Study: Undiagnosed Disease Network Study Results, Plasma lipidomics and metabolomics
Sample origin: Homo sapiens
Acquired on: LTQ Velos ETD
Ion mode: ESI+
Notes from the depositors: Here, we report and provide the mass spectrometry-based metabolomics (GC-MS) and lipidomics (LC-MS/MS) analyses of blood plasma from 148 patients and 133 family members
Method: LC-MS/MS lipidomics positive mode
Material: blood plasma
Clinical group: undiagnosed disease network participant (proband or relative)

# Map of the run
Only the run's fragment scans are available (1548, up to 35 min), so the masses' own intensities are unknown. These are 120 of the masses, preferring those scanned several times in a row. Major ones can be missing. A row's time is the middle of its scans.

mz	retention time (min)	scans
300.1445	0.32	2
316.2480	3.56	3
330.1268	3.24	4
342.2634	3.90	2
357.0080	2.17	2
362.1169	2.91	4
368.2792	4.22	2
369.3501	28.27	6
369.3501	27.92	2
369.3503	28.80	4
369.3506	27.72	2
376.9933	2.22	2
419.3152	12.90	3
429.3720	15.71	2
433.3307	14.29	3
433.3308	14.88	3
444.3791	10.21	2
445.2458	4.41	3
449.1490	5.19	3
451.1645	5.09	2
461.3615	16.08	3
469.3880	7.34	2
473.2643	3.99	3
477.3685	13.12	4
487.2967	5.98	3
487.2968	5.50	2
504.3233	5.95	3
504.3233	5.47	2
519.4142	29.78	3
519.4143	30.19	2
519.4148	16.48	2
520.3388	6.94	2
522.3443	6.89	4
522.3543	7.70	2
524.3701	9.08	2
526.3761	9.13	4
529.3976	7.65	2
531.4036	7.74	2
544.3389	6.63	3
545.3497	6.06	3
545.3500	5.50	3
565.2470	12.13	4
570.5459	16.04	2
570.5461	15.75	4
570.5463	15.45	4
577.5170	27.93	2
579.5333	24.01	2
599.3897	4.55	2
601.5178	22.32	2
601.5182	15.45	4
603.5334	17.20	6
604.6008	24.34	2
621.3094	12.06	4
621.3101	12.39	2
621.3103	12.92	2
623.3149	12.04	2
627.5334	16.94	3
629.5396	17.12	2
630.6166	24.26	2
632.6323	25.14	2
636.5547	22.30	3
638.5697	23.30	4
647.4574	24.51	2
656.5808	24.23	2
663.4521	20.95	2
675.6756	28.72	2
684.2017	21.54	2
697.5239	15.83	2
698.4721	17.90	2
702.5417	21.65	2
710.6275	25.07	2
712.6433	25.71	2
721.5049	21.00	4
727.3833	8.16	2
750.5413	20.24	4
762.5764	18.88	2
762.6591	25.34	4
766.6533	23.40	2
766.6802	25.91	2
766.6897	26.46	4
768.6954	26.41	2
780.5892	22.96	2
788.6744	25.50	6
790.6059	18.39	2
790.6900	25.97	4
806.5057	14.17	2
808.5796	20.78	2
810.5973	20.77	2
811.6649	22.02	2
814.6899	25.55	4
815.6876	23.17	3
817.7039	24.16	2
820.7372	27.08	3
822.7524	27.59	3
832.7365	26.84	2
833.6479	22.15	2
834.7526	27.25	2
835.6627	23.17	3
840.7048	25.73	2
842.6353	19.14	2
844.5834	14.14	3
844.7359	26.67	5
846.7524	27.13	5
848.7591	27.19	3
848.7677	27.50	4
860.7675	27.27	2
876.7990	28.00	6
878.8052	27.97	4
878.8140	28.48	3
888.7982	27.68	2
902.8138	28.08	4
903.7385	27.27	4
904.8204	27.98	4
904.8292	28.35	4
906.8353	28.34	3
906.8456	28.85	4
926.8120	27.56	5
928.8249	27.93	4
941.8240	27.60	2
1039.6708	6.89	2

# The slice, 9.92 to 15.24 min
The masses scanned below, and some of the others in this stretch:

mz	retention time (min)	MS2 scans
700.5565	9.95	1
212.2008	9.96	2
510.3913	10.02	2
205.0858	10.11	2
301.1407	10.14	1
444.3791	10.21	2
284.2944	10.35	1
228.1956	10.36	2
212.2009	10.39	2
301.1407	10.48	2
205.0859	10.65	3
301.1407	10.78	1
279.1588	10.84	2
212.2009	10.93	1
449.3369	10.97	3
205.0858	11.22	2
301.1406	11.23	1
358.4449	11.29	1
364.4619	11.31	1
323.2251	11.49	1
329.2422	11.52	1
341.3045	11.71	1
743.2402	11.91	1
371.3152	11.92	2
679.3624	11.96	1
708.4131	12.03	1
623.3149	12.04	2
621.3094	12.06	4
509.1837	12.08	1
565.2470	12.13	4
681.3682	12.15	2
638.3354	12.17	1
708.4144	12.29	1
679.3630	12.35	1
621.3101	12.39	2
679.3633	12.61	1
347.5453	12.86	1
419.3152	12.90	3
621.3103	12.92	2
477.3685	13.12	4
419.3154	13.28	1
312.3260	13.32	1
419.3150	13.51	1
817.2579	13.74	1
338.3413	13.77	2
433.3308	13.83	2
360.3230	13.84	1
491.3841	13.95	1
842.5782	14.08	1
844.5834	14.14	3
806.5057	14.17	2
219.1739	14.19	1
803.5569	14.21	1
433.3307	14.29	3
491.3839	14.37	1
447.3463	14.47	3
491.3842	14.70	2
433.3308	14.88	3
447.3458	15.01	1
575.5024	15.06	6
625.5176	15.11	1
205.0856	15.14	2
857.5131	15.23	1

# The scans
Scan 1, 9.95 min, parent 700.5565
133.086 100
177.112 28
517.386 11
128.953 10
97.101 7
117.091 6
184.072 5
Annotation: C36H78NO11+; most likely C36H74O11 as [M+NH4]+. No structure assigned. Class: Organooxygen compounds.
Ranked candidates for C36H74O11 [M+NH4]+: 0.50 CCCCCCCCCCCCCCCCOCCOCCOCCOCCOCCOCCOCCOCCOCCOCCO; 0.50 not listed
Peak assignments: 97.101 = C7H13+; 117.091 = C6H13O2+; 133.086 = C6H13O3+; 177.112 = C8H17O4+

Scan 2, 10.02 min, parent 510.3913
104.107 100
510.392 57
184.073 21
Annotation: Likely the lipid LPC O-18:0 (C26H56NO6P, [M+H]+).
Peak assignments: 104.107 = C5H14NO+; 184.073 = C5H15NO4P+; 510.392 = C26H57NO6P+ precursor

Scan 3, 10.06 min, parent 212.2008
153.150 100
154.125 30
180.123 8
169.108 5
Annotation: Best ion formula, uncertain: C13H26NO+.

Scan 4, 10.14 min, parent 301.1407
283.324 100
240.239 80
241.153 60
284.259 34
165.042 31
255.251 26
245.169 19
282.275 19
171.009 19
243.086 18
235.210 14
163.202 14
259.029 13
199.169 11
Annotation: Best ion formula, uncertain: C16H22NaO4+. This scan alone may not settle the call. Much of the strong signal is not assigned to this ion.

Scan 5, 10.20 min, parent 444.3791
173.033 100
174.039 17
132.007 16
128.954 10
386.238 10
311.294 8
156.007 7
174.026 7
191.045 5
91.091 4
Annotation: Likely siloxane background ion. This scan alone may not settle the call.

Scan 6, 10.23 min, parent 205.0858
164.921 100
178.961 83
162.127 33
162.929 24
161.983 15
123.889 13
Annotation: Likely inorganic or metal-containing ion.

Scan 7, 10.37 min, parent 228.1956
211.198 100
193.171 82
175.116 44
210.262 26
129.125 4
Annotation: Best ion formula, uncertain: C13H26NO2+. Much of the strong signal is not assigned to this ion.

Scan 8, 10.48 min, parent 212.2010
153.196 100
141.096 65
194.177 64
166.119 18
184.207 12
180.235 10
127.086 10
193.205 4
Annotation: Best ion formula, uncertain: C13H26NO+. This scan alone may not settle the call. Much of the strong signal is not assigned to this ion.

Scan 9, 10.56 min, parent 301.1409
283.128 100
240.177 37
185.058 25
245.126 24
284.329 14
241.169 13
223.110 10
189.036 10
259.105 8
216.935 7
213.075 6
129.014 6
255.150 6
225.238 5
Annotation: Composition C16H22NaO4+; not identified further. This ion alone may not settle the call.

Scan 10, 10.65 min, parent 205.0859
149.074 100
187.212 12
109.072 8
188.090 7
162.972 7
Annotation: Best ion formula, uncertain: C12H13O3+. This scan alone may not settle the call. Much of the strong signal is not assigned to this ion.

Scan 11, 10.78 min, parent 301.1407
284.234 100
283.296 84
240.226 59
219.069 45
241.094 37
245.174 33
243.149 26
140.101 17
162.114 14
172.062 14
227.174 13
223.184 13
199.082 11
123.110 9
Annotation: Best ion formula, uncertain: C16H22NaO4+. This scan alone may not settle the call. Much of the strong signal is not assigned to this ion.

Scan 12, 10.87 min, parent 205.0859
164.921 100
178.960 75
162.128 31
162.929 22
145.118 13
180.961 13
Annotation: Likely inorganic or metal-containing ion.

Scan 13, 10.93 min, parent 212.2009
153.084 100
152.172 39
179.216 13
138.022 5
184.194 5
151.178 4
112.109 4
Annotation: Best ion formula, uncertain: C13H26NO+. Much of the strong signal is not assigned to this ion.

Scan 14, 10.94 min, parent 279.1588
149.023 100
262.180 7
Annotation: C16H23O4+; most likely C16H22O4 as [M+H]+. No structure assigned. Class: Benzene and substituted derivatives.
Peak assignments: 149.023 = C8H5O3+

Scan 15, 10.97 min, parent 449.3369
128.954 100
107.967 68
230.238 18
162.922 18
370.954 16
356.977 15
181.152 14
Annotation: Best ion formula, uncertain: C26H45N2O4+. This scan alone may not settle the call. Much of the strong signal is not assigned to this ion.

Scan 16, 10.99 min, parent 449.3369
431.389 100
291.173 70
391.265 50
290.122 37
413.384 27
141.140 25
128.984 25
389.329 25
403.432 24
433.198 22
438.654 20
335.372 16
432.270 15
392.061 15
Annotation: Best ion formula, uncertain: C26H45N2O4+. This scan alone may not settle the call. Much of the strong signal is not assigned to this ion.

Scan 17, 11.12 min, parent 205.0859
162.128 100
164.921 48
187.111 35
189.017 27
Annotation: Best ion formula, uncertain: C12H13O3+. This scan alone may not settle the call.

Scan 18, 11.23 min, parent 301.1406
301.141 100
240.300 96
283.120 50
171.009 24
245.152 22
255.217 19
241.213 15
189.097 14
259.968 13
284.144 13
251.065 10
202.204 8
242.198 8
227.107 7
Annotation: Best ion formula, uncertain: C16H22NaO4+. This scan alone may not settle the call. Much of the strong signal is not assigned to this ion.

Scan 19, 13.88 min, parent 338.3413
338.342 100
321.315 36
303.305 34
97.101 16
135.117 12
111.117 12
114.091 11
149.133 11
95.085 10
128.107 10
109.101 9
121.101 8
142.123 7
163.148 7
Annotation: C22H43NO, seen as [M+H]+: FA 22:1 amide.
Peak assignments: 97.101 = C7H13+; 109.101 = C8H13+; 111.117 = C8H15+; 114.091 = C6H12NO+; 121.101 = C9H13+; 128.107 = C7H14NO+; 135.117 = C10H15+; 142.123 = C8H16NO+; 149.133 = C11H17+; 163.148 = C12H19+; 303.305 = C22H39+; 321.315 = C22H41O+; 338.342 = C22H44NO+ precursor

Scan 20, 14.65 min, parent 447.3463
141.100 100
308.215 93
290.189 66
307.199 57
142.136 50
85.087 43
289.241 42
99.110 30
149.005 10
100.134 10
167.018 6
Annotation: Best ion formula, uncertain: C28H47O4+. This scan alone may not settle the call. Much of the strong signal is not assigned to this ion.

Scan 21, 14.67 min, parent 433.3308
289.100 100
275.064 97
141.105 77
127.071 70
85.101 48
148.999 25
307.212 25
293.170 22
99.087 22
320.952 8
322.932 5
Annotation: Best ion formula, uncertain: C27H45O4+. This scan alone may not settle the call. Much of the strong signal is not assigned to this ion.

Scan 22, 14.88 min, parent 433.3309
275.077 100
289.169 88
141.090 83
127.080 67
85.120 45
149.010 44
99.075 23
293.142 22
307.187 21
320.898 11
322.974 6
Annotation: Best ion formula, uncertain: C27H45O4+. This scan alone may not settle the call. Much of the strong signal is not assigned to this ion.

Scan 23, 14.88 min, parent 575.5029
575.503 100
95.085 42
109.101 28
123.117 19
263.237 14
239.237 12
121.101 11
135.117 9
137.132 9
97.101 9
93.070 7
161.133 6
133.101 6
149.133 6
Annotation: C37H67O4+; most likely C37H68O5 as [M+H-H2O]+. No structure assigned.
Peak assignments: 93.070 = C7H9+; 95.085 = C7H11+; 97.101 = C7H13+; 109.101 = C8H13+; 121.101 = C9H13+; 123.117 = C9H15+; 133.101 = C10H13+; 135.117 = C10H15+; 137.132 = C10H17+; 149.133 = C11H17+; 161.133 = C12H17+; 239.237 = C16H31O+; 263.237 = C18H31O+; 575.503 = C37H67O4+ precursor

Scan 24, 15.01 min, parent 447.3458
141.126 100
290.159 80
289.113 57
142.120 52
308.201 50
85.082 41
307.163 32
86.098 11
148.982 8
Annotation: Best ion formula, uncertain: C28H47O4+. This scan alone may not settle the call. Much of the strong signal is not assigned to this ion.

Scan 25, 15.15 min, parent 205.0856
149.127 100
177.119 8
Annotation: Best ion formula, uncertain: C12H13O3+. Much of the strong signal is not assigned to this ion.

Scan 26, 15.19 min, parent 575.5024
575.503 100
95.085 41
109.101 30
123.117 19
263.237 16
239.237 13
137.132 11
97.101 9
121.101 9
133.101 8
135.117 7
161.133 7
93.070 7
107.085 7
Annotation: Composition C37H67O4+; not identified further.
Peak assignments: 93.070 = C7H9+; 95.085 = C7H11+; 97.101 = C7H13+; 107.085 = C8H11+; 109.101 = C8H13+; 121.101 = C9H13+; 123.117 = C9H15+; 133.101 = C10H13+; 135.117 = C10H15+; 137.132 = C10H17+; 161.133 = C12H17+; 239.237 = C16H31O+; 263.237 = C18H31O+; 575.503 = C37H67O4+ precursor

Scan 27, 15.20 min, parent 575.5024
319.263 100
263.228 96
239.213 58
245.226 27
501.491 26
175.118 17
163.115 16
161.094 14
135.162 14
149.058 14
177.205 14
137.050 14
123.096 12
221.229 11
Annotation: Best ion formula, uncertain: C37H67O4+.

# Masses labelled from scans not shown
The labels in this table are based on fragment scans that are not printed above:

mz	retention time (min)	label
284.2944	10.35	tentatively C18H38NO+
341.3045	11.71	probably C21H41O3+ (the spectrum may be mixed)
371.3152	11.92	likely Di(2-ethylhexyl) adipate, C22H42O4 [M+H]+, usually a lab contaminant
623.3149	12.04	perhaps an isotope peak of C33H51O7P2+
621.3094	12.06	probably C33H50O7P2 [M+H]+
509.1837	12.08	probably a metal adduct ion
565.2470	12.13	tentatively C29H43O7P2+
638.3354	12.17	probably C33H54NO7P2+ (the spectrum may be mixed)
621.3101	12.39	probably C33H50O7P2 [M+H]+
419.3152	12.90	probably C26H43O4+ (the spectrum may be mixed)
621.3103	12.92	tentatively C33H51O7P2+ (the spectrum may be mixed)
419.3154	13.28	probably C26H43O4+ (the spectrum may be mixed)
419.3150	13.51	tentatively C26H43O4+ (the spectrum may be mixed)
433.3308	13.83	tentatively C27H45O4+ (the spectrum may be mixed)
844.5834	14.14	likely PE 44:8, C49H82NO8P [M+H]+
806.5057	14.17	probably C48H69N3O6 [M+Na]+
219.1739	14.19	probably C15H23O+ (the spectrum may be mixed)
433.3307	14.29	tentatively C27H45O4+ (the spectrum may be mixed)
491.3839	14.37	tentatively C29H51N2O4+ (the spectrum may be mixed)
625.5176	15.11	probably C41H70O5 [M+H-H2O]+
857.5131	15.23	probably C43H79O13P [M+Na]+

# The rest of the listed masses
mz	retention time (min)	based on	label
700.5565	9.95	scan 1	probably C36H74O11 [M+NH4]+
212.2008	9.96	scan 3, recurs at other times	tentatively C13H26NO+ (perhaps background, or a peak's tail)
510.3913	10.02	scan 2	likely LPC O-18:0, C26H56NO6P [M+H]+
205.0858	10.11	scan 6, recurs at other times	probably an inorganic or metal-containing ion (perhaps background, or a peak's tail)
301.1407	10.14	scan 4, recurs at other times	tentatively C16H22NaO4+ (the spectrum may be mixed) (perhaps background, or a peak's tail)
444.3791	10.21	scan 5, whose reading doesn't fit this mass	unknown
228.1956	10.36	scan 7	tentatively C13H26NO2+ (the spectrum may be mixed)
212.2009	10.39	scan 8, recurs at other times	tentatively C13H26NO+ (the spectrum may be mixed) (perhaps background, or a peak's tail)
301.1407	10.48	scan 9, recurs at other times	probably C16H22NaO4+ (perhaps background, or a peak's tail)
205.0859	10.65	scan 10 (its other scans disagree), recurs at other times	tentatively C12H13O3+ (the spectrum may be mixed) (perhaps background, or a peak's tail)
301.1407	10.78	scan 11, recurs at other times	tentatively C16H22NaO4+ (the spectrum may be mixed) (perhaps background, or a peak's tail)
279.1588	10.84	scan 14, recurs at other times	probably C16H22O4 [M+H]+ (perhaps background, or a peak's tail)
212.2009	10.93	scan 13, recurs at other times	tentatively C13H26NO+ (the spectrum may be mixed) (perhaps background, or a peak's tail)
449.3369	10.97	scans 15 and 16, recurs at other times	tentatively C26H45N2O4+ (the spectrum may be mixed) (perhaps background, or a peak's tail)
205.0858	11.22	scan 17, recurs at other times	tentatively C12H13O3+ (perhaps background, or a peak's tail)
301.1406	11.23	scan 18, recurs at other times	tentatively C16H22NaO4+ (the spectrum may be mixed) (perhaps background, or a peak's tail)
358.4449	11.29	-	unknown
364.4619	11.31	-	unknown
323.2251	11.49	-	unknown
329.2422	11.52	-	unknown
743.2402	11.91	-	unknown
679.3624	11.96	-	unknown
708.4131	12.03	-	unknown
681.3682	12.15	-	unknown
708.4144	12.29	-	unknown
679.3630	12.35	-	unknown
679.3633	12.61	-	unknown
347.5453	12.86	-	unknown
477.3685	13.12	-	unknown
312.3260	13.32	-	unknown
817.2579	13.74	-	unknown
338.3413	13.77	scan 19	putatively FA 22:1 amide, C22H43NO [M+H]+, usually a lab contaminant
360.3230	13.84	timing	probably [M+Na]+ of the molecule that gives 338.3413 (putatively FA 22:1 amide), usually a lab contaminant
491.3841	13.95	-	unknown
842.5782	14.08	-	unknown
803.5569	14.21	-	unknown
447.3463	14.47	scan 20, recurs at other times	tentatively C28H47O4+ (the spectrum may be mixed) (perhaps background, or a peak's tail)
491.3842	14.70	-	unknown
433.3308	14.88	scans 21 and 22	tentatively C27H45O4+ (the spectrum may be mixed)
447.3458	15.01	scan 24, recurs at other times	tentatively C28H47O4+ (the spectrum may be mixed) (perhaps background, or a peak's tail)
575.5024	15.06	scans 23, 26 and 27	probably C37H68O5 [M+H-H2O]+
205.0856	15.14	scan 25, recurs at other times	tentatively C12H13O3+ (the spectrum may be mixed) (perhaps background, or a peak's tail)

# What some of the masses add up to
- At 13.77 min, 2 masses probably come from one molecule, putatively FA 22:1 amide (C22H43NO), usually a lab contaminant: 338.3413 [M+H]+ and 360.3230 [M+Na]+.